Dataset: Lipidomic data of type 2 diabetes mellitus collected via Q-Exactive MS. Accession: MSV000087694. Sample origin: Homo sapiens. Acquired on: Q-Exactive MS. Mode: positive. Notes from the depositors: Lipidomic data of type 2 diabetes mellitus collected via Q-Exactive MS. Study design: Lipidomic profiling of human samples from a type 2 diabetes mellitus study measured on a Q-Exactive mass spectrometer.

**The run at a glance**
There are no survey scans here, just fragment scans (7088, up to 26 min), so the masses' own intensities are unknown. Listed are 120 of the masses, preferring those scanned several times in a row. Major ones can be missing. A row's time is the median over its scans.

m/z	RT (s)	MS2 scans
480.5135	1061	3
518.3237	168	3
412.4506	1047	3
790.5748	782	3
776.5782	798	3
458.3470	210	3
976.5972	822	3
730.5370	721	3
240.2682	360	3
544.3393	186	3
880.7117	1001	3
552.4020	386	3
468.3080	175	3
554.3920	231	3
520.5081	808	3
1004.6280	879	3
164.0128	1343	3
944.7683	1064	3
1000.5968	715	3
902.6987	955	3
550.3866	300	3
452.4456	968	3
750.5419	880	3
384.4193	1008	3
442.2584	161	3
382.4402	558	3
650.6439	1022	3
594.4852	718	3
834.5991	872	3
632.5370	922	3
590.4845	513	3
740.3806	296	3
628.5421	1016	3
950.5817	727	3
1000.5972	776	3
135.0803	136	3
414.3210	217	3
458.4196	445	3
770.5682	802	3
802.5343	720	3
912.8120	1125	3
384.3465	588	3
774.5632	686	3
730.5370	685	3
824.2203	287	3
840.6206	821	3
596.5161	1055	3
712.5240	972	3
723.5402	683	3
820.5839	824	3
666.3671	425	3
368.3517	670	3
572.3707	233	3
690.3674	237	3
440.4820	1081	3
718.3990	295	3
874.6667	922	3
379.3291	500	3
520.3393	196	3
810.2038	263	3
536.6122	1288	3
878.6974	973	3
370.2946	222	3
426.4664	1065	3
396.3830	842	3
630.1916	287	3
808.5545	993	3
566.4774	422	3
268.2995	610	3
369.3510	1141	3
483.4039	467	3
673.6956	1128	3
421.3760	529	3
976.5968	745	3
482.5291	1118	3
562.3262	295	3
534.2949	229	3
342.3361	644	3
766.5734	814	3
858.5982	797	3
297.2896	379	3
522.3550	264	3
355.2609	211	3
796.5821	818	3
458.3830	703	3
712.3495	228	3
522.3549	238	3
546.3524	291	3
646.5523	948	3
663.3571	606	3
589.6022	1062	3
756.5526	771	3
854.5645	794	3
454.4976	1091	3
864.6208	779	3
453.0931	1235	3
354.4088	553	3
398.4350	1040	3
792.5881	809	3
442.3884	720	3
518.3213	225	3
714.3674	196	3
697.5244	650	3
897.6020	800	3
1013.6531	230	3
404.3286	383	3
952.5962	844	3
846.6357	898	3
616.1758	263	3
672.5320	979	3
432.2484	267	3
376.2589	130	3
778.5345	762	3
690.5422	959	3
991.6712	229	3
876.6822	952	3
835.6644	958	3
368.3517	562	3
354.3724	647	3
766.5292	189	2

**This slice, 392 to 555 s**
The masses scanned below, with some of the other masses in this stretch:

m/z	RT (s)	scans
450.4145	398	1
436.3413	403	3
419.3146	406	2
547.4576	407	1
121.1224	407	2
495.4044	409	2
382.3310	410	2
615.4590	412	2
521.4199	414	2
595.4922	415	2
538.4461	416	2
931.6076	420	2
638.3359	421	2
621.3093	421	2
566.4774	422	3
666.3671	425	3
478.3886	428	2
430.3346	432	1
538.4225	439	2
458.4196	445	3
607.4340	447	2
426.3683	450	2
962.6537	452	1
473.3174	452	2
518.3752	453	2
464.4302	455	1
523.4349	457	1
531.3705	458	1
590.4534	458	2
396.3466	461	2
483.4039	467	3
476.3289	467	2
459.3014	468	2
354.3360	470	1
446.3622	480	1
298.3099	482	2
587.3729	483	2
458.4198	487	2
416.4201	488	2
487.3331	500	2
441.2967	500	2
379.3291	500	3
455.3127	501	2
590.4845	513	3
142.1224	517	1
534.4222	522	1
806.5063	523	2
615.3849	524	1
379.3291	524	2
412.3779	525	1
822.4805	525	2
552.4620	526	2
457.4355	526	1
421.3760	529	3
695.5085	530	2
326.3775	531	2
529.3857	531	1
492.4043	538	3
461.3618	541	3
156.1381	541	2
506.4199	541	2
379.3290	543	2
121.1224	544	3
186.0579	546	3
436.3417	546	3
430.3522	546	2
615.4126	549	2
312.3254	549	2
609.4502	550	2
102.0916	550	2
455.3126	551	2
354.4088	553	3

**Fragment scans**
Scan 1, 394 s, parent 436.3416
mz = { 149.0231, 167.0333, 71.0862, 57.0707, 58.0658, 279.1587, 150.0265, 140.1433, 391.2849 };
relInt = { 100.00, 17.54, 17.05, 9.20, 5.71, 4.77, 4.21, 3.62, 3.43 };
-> Ion C26H46NO4+, likely [M+NH4]+ of C26H42O4; structure open. Estimated probability 0.91. Class: Benzene and substituted derivatives.
Peak formulas, by exact mass:
57.0707 C4H9+
71.0862 C5H11+
149.0231 C8H5O3+
167.0333 C8H7O4+
279.1587 C16H23O4+
Structure candidates for C26H42O4 [M+NH4]+, most likely first:
Dinonyl phthalate, CCCCCCCCCOC(=O)c1ccccc1C(=O)OCCCCCCCCC 11%
Octyl decyl phthalate, CCCCCCCCCCOC(=O)c1ccccc1C(=O)OCCCCCCCC 5%
1-O-heptyl 2-O-undecyl benzene-1,2-dicarboxylate, CCCCCCCCCCCOC(=O)c1ccccc1C(=O)OCCCCCCC 4%
bis(2-ethylheptyl) benzene-1,2-dicarboxylate, CCCCCC(CC)COC(=O)c1ccccc1C(=O)OCC(CC)CCCCC 3%
something else 77%

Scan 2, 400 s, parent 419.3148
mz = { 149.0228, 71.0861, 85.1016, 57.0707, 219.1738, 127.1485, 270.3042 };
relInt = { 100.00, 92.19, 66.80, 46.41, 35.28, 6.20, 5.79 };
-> Ion C26H43O4+, likely [M+H]+ of C26H42O4; structure open. Estimated probability 0.97. Class: Benzene and substituted derivatives.
Peak formulas, by exact mass:
57.0707 C4H9+
71.0861 C5H11+
85.1016 C6H13+
127.1485 C9H19+
149.0228 C8H5O3+
219.1738 C15H23O+

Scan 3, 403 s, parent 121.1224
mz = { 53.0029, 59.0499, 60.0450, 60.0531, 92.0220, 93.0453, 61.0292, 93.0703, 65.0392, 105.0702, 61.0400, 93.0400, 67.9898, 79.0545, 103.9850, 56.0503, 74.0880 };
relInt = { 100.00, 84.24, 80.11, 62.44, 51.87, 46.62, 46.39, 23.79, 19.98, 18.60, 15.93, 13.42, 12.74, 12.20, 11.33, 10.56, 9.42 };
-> No confident match or formula.

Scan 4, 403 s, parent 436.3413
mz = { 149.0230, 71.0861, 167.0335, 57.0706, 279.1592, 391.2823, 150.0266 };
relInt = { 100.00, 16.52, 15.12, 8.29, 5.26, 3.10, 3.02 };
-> Ion C26H46NO4+, likely [M+NH4]+ of C26H42O4; structure open. Estimated probability 0.92. Class: Benzene and substituted derivatives.
Peak formulas, by exact mass:
57.0706 C4H9+
71.0861 C5H11+
149.0230 C8H5O3+
167.0335 C8H7O4+
279.1592 C16H23O4+
Structure candidates for C26H42O4 [M+NH4]+, most likely first:
Dinonyl phthalate, CCCCCCCCCOC(=O)c1ccccc1C(=O)OCCCCCCCCC 11%
Octyl decyl phthalate, CCCCCCCCCCOC(=O)c1ccccc1C(=O)OCCCCCCCC 5%
1-O-heptyl 2-O-undecyl benzene-1,2-dicarboxylate, CCCCCCCCCCCOC(=O)c1ccccc1C(=O)OCCCCCCC 4%
bis(2-ethylheptyl) benzene-1,2-dicarboxylate, CCCCCC(CC)COC(=O)c1ccccc1C(=O)OCC(CC)CCCCC 3%
something else 77%

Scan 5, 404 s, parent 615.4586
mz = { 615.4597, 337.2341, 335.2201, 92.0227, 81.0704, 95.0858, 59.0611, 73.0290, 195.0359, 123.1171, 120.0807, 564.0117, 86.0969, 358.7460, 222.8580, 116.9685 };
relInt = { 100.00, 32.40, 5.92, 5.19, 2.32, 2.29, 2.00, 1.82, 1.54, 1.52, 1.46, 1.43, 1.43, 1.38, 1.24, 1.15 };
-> Tentative composition C36H64NaO6+.

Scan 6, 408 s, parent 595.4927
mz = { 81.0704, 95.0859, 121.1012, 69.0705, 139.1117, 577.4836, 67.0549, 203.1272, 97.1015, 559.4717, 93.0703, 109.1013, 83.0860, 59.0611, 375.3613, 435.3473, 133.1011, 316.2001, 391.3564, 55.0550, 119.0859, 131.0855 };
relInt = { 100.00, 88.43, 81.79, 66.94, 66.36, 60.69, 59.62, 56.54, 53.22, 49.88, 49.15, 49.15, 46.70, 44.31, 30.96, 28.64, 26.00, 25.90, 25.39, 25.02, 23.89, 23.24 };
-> The ion is C36H67O6+. Estimated probability 0.92.
Peak formulas, by exact mass:
55.0550 C4H7+
67.0549 C5H7+
69.0705 C5H9+
81.0704 C6H9+
83.0860 C6H11+
93.0703 C7H9+
95.0859 C7H11+
97.1015 C7H13+
109.1013 C8H13+
119.0859 C9H11+
121.1012 C9H13+
131.0855 C10H11+
133.1011 C10H13+
139.1117 C9H15O+
203.1272 C10H19O4+
391.3564 C26H47O2+
435.3473 C27H47O4+
559.4717 C36H63O4+ loss of 2 H2O
577.4836 C36H65O5+ loss of H2O

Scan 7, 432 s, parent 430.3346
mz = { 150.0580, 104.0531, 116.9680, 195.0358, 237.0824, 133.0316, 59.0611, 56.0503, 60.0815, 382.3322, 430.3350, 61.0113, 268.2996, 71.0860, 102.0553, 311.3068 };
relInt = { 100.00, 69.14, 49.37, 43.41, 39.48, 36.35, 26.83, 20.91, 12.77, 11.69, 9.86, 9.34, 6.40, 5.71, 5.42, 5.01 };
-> Ion C24H48NO3S+, likely [M+H]+ of C24H47NO3S; structure open. Estimated probability 0.99. Class: Carboxylic acids and derivatives.
Peak formulas, by exact mass:
56.0503 C3H6N+
60.0815 C3H10N+
61.0113 C2H5S+
71.0860 C5H11+
102.0553 C4H8NO2+
104.0531 C4H10NS+
133.0316 C5H9O2S+
150.0580 C5H12NO2S+
268.2996 C18H38N+
382.3322 C23H44NO3+ loss of CH4S
430.3350 C24H48NO3S+ (precursor)
Structure candidates for C24H47NO3S [M+H]+, most likely first:
Met-C19:0, CCCCCCCCCCCCCCCCCCC(=O)NC(CCSC)C(=O)O (in silico) 12%
something else 88%

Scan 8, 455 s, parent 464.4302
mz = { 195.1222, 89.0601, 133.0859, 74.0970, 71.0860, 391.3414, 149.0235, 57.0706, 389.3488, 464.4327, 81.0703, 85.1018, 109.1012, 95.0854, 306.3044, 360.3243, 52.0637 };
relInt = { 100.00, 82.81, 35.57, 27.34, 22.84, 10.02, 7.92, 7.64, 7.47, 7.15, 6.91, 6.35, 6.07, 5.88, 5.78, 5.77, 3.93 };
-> The ion is C26H58NO5+. Estimated probability 0.99.
Peak formulas, by exact mass:
57.0706 C4H9+
71.0860 C5H11+
81.0703 C6H9+
85.1018 C6H13+
95.0854 C7H11+
109.1012 C8H13+
195.1222 C8H19O5+
391.3414 C22H47O5+ loss of C4H11N
464.4327 C26H58NO5+ (precursor)

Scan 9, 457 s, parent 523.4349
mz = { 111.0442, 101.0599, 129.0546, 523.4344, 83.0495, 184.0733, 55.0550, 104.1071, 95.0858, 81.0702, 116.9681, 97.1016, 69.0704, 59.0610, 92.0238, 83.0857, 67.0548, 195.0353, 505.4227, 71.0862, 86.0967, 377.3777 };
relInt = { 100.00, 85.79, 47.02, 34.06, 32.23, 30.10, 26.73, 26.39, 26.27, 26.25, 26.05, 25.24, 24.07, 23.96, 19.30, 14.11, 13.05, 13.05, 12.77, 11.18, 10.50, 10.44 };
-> Ion C32H59O5+; neutral C32H58O5, RDBE 4; structure open.
Peak formulas, by exact mass:
55.0550 C4H7+
67.0548 C5H7+
69.0704 C5H9+
71.0862 C5H11+
81.0702 C6H9+
83.0495 C5H7O+
83.0857 C6H11+
95.0858 C7H11+
97.1016 C7H13+
101.0599 C5H9O2+
111.0442 C6H7O2+
129.0546 C6H9O3+
377.3777 C26H49O+
523.4344 C32H59O5+ (precursor)

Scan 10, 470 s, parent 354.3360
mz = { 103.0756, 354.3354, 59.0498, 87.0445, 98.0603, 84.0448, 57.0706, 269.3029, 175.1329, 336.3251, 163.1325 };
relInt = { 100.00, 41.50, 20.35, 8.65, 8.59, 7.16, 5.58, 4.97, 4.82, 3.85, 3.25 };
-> Tentative composition C22H44NO2+. Estimated probability 0.50.
Peak formulas, by exact mass:
57.0706 C4H9+
59.0498 C3H7O+
84.0448 C4H6NO+
87.0445 C4H7O2+
98.0603 C5H8NO+
103.0756 C5H11O2+
354.3354 C22H44NO2+ (precursor)

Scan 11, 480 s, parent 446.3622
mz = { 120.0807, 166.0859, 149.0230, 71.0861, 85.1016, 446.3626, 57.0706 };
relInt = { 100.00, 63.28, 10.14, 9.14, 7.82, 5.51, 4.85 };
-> [M+H]+ of C28H47NO3; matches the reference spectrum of OC(=O)C(Cc1ccccc1)NC(=O)CCCCCCCCCCCCCCCCCC. Branching and double-bond position are not determined by this spectrum.
Peak formulas, by exact mass:
120.0807 C8H10N+
166.0859 C9H12NO2+
446.3626 C28H48NO3+ (precursor)

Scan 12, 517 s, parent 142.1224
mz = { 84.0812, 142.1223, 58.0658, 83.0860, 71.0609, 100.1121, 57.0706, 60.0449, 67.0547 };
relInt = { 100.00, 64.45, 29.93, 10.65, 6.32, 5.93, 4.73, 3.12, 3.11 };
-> Ion C8H16NO+, likely [M+H]+ of C8H15NO; structure open. Estimated probability 0.72.
Peak formulas, by exact mass:
57.0706 C4H9+ loss of C4H7NO
58.0658 C3H8N+ loss of C5H8O
83.0860 C6H11+ loss of C2H5NO
84.0812 C5H10N+ loss of C3H6O
100.1121 C6H14N+ loss of C2H2O
142.1223 C8H16NO+ (precursor)

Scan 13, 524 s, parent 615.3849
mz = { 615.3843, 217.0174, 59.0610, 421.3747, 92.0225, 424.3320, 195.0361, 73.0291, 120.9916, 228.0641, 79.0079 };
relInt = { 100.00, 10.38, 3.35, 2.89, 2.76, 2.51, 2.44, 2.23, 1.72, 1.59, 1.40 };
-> The ion is C34H56NaO8+. Another ion of the same compound would help confirm this.

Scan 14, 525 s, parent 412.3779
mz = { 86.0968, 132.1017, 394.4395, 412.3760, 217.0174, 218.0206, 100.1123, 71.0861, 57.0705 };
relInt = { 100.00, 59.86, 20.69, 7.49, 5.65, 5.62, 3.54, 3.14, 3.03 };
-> The ion is C25H50NO3+. Estimated probability 1.00. Class: Carboxylic acids and derivatives.
Peak formulas, by exact mass:
86.0968 C5H12N+
132.1017 C6H14NO2+
412.3760 C25H50NO3+ (precursor)

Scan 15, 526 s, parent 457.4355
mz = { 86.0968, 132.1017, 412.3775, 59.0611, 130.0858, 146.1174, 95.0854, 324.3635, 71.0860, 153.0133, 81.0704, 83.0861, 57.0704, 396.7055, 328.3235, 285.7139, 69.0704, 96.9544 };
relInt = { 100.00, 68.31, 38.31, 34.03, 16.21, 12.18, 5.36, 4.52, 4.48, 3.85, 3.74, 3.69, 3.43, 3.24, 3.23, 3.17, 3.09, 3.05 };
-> Ion C27H57N2O3+, likely [M+NH4]+ of C27H53NO3; structure open. Estimated probability 0.95. Class: Carboxylic acids and derivatives.
Peak formulas, by exact mass:
59.0611 C2H7N2+
71.0860 C5H11+
86.0968 C5H12N+
95.0854 C7H11+
130.0858 C6H12NO2+
132.1017 C6H14NO2+
146.1174 C7H16NO2+
324.3635 C22H46N+
Structure candidates for C27H53NO3 [M+NH4]+, most likely first:
2-(henicosanoylamino)-4-methylpentanoic acid, CCCCCCCCCCCCCCCCCCCCC(=O)NC(CC(C)C)C(=O)O (in silico) 17%
2-(henicosanoylamino)-3-methylpentanoic acid, CCCCCCCCCCCCCCCCCCCCC(=O)NC(C(=O)O)C(C)CC (in silico) 3%
something else 80%

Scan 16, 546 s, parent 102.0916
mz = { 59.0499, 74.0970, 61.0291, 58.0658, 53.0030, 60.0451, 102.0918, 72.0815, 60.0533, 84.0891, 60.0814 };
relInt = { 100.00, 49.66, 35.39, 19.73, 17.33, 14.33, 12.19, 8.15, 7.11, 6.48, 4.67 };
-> Tentative composition C5H12NO+. Estimated probability 0.90.
Peak formulas, by exact mass:
58.0658 C3H8N+ loss of C2H4O
59.0499 C3H7O+ loss of C2H5N
60.0451 C2H6NO+ loss of C3H6
60.0814 C3H10N+ loss of C2H2O
72.0815 C4H10N+ loss of CH2O
74.0970 C4H12N+ loss of CO
102.0918 C5H12NO+ (precursor)

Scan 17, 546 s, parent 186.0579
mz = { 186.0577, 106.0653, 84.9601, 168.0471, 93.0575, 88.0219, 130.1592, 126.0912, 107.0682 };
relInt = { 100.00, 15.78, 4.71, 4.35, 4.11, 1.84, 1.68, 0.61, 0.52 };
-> Tentative composition C8H12NO2S+. Estimated probability 0.62.
Peak formulas, by exact mass:
88.0219 C3H6NS+ loss of C5H6O2
93.0575 C6H7N+•
106.0653 C7H8N+ loss of CH4O2S
168.0471 C8H10NOS+ loss of H2O
186.0577 C8H12NO2S+ (precursor)

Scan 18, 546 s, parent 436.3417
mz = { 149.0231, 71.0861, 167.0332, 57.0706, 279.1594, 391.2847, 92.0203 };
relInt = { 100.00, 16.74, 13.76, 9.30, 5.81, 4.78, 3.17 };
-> Ion C26H46NO4+, likely [M+NH4]+ of C26H42O4; structure open. Estimated probability 0.91. Class: Benzene and substituted derivatives.
Peak formulas, by exact mass:
57.0706 C4H9+
71.0861 C5H11+
149.0231 C8H5O3+
167.0332 C8H7O4+
279.1594 C16H23O4+
391.2847 C24H39O4+ loss of C2H7N
Structure candidates for C26H42O4 [M+NH4]+, most likely first:
Dinonyl phthalate, CCCCCCCCCOC(=O)c1ccccc1C(=O)OCCCCCCCCC 11%
Octyl decyl phthalate, CCCCCCCCCCOC(=O)c1ccccc1C(=O)OCCCCCCCC 5%
1-O-heptyl 2-O-undecyl benzene-1,2-dicarboxylate, CCCCCCCCCCCOC(=O)c1ccccc1C(=O)OCCCCCCC 4%
bis(2-ethylheptyl) benzene-1,2-dicarboxylate, CCCCCC(CC)COC(=O)c1ccccc1C(=O)OCC(CC)CCCCC 3%
something else 77%

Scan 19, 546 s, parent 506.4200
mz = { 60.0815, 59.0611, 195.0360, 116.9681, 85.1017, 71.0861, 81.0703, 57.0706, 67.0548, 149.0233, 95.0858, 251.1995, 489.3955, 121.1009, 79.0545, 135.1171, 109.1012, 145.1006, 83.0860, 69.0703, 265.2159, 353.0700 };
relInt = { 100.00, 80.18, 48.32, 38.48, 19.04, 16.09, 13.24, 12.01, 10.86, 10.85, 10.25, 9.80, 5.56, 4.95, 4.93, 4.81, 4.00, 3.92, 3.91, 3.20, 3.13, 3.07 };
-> Tentative composition C31H56NO4+. The call may need more than this one scan. Estimated probability 0.60.
Peak formulas, by exact mass:
57.0706 C4H9+
67.0548 C5H7+
71.0861 C5H11+
79.0545 C6H7+
81.0703 C6H9+
85.1017 C6H13+
95.0858 C7H11+
121.1009 C9H13+
135.1171 C10H15+
149.0233 C8H5O3+
489.3955 C31H53O4+ loss of NH3

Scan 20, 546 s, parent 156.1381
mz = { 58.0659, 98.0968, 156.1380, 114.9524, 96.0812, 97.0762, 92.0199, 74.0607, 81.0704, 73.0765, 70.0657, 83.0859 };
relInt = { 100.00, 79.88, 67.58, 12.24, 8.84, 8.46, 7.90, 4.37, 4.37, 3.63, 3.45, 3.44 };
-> Tentatively Triacetonamine, CC1(C)CC(=O)CC(C)(C)N1 (C9H17NO, [M+H]+). Estimated probability 0.66.
Peak formulas, by exact mass:
58.0659 C3H8N+ loss of C6H10O
74.0607 C3H8NO+ loss of C6H10
81.0704 C6H9+ loss of C3H9NO
96.0812 C6H10N+ loss of C3H8O
98.0968 C6H12N+ loss of C3H6O
156.1380 C9H18NO+ (precursor)
Structure candidates for C9H17NO [M+H]+, most likely first:
Triacetonamine, CC1(C)CC(=O)CC(C)(C)N1 66%
something else 34%

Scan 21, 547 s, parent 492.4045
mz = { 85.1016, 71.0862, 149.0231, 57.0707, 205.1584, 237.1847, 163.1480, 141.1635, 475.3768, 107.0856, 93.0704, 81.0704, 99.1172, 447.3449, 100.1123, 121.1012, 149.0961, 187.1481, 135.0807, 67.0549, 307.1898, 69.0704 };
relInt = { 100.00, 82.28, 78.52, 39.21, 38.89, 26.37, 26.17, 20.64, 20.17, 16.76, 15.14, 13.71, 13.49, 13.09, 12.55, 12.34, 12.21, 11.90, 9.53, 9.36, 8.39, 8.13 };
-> Ion C30H54NO4+, likely [M+NH4]+ of C30H50O4; structure open. Estimated probability 0.75.
Peak formulas, by exact mass:
57.0707 C4H9+
67.0549 C5H7+
69.0704 C5H9+
71.0862 C5H11+
81.0704 C6H9+
85.1016 C6H13+
93.0704 C7H9+
99.1172 C7H15+
107.0856 C8H11+
121.1012 C9H13+
135.0807 C9H11O+
141.1635 C10H21+
149.0231 C8H5O3+
149.0961 C10H13O+
163.1480 C12H19+
187.1481 C14H19+
205.1584 C14H21O+
237.1847 C15H25O2+
Structure candidates for C30H50O4 [M+NH4]+, most likely first:
Diundecyl phthalate, CCCCCCCCCCCOC(=O)c1ccccc1C(=O)OCCCCCCCCCCC 10%
something else 90%

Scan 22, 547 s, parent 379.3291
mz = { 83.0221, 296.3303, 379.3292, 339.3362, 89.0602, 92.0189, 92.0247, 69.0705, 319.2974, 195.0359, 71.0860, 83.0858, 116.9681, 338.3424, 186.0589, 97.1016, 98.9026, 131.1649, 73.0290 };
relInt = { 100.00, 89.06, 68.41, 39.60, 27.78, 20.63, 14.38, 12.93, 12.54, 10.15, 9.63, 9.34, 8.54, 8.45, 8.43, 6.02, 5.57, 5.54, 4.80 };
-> Small ions: 97.1016 C7H13+, 92.0247 C4H2N3+, 89.0602 C4H9O2+, 83.0858 C6H11+, 71.0860 C5H11+, 69.0705 C5H9+. Often a marker: 89.0602 (polyethylene glycol unit); isomers are possible.

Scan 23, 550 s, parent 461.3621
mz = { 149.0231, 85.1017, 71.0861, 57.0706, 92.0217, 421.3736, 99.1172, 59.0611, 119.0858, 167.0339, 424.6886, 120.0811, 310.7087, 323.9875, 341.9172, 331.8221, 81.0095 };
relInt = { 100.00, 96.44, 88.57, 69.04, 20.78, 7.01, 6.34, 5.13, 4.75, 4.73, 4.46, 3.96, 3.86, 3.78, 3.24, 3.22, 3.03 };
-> [M+H]+ of C29H48O4; a weak lead is CC(C)CCCCCCCCOC(=O)c1ccccc1C(=O)OCCCCCCCC(C)C or something close to it. Estimated probability 0.51. Class: Benzene and substituted derivatives.
Peak formulas, by exact mass:
57.0706 C4H9+
71.0861 C5H11+
85.1017 C6H13+
99.1172 C7H15+
119.0858 C9H11+
149.0231 C8H5O3+
167.0339 C8H7O4+
Structure candidates for C29H48O4 [M+H]+, most likely first:
CC(C)CCCCCCCCOC(=O)c1ccccc1C(=O)OCCCCCCCC(C)C 16%
1-O-decyl 2-O-undecyl benzene-1,2-dicarboxylate, CCCCCCCCCCCOC(=O)c1ccccc1C(=O)OCCCCCCCCCC 8%
CC(C)CCCCCCCCCCOC(=O)c1ccccc1C(=O)OCCCCCC(C)C 5%
1-O-decyl 2-O-(9-methyldecyl) benzene-1,2-dicarboxylate, CCCCCCCCCCOC(=O)c1ccccc1C(=O)OCCCCCCCCC(C)C 4%
2-O-(8-methylnonyl) 1-O-undecyl benzene-1,2-dicarboxylate, CCCCCCCCCCCOC(=O)c1ccccc1C(=O)OCCCCCCCC(C)C 3%
something else 64%

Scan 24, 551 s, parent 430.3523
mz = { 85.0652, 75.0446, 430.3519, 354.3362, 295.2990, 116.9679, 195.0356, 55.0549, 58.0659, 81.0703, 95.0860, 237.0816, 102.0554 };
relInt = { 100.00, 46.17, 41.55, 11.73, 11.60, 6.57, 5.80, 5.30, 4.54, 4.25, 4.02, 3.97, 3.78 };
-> Candidate ion formulas, none certain: C24H48NO5+, score 0.87. Assuming C24H48NO5+: peaks explained: 354.3362 C22H44NO2+, 95.0860 C7H11+, 85.0652 C5H9O+, 81.0703 C6H9+, 75.0446 C3H7O2+, 55.0549 C4H7+.

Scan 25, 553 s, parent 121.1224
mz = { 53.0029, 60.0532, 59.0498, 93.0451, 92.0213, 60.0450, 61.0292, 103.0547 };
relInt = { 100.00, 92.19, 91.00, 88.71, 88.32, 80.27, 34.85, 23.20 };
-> Unknown.

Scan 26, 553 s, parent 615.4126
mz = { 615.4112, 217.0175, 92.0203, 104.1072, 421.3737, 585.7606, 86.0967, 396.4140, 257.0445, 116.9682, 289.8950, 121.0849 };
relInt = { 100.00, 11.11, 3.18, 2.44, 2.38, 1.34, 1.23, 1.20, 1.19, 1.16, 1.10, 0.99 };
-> The ion is C37H56N2NaO4+. Another ion of the same compound would help confirm this.

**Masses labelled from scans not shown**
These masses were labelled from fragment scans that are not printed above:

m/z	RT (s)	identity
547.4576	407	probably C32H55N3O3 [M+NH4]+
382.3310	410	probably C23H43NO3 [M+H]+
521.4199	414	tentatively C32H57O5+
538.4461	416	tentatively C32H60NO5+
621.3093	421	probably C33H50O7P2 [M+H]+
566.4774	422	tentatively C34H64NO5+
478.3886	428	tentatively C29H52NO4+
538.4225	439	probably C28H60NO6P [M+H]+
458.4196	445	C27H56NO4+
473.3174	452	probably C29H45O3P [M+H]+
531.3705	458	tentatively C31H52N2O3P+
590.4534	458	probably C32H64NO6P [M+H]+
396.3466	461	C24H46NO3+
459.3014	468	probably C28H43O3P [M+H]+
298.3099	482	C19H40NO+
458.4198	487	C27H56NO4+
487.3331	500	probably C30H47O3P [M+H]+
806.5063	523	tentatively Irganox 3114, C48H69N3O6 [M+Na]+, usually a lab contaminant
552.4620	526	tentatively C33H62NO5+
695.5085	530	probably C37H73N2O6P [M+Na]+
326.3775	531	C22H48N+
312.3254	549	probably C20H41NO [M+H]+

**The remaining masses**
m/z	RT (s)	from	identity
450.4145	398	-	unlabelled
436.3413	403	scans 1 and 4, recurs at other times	probably C26H42O4 [M+NH4]+ (perhaps background, or a peak's tail)
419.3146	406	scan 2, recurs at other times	probably C26H42O4 [M+H]+ (perhaps background, or a peak's tail)
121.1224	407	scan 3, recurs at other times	unlabelled (perhaps background, or a peak's tail)
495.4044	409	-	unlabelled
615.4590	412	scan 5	tentatively C36H64NaO6+
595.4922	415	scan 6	C36H67O6+
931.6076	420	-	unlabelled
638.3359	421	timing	probably [M+NH4]+ of the molecule that gives 621.3093 (C33H50O7P2)
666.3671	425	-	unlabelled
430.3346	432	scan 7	probably C24H47NO3S [M+H]+
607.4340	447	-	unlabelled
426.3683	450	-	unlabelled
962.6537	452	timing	probably [2M+NH4]+ of the molecule that gives 473.3174 (C29H45O3P)
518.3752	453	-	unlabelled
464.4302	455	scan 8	C26H58NO5+
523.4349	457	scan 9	C32H59O5+
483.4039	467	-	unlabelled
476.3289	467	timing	probably [M+NH4]+ of the molecule that gives 459.3014 (C28H43O3P)
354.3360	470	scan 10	tentatively C22H44NO2+
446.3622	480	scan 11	putatively CCCCCCCCCCCCCCCCCCC(=O)NC(Cc1ccccc1)C(=O)O or an isomer, C28H47NO3 [M+H]+
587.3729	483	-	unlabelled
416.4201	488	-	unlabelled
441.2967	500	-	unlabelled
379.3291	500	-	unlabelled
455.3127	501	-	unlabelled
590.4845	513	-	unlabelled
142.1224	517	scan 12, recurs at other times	probably C8H15NO [M+H]+ (perhaps background, or a peak's tail)
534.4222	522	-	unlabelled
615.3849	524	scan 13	probably C34H56NaO8+
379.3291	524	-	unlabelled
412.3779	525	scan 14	C25H50NO3+
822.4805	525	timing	probably [M+K]+ of the molecule that gives 806.5063 (tentatively Irganox 3114), usually a lab contaminant
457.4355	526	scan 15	probably C27H53NO3 [M+NH4]+
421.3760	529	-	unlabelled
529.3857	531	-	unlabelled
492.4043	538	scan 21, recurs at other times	probably C30H50O4 [M+NH4]+ (perhaps background, or a peak's tail)
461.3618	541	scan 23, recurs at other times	tentatively CC(C)CCCCCCCCOC(=O)c1ccccc1C(=O)OCCCCCCCC(C)C or an isomer, C29H48O4 [M+H]+, usually a lab contaminant (perhaps background, or a peak's tail)
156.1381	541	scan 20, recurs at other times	tentatively Triacetonamine, C9H17NO [M+H]+, usually a lab contaminant (perhaps background, or a peak's tail)
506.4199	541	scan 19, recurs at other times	tentatively C31H56NO4+ (perhaps background, or a peak's tail)
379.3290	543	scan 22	unlabelled
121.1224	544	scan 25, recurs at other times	unlabelled (perhaps background, or a peak's tail)
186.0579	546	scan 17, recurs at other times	tentatively C8H12NO2S+ (perhaps background, or a peak's tail)
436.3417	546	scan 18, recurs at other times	probably C26H42O4 [M+NH4]+ (perhaps background, or a peak's tail)
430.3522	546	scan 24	unlabelled
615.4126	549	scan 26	probably C37H56N2NaO4+
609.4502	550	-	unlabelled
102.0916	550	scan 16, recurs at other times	tentatively C5H12NO+ (perhaps background, or a peak's tail)
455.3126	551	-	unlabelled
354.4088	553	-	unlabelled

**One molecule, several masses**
- At 421 s, 2 masses probably come from one molecule, C33H50O7P2: 621.3093 [M+H]+ and 638.3359 [M+NH4]+.
- At 452 s, 2 masses probably come from one molecule, C29H45O3P: 473.3174 [M+H]+ and 962.6537 [2M+NH4]+.
- At 468 s, 2 masses probably come from one molecule, C28H43O3P: 459.3014 [M+H]+ and 476.3289 [M+NH4]+.
- At 523 s, 2 masses probably come from one molecule, tentatively Irganox 3114 (C48H69N3O6), usually a lab contaminant: 806.5063 [M+Na]+ and 822.4805 [M+K]+.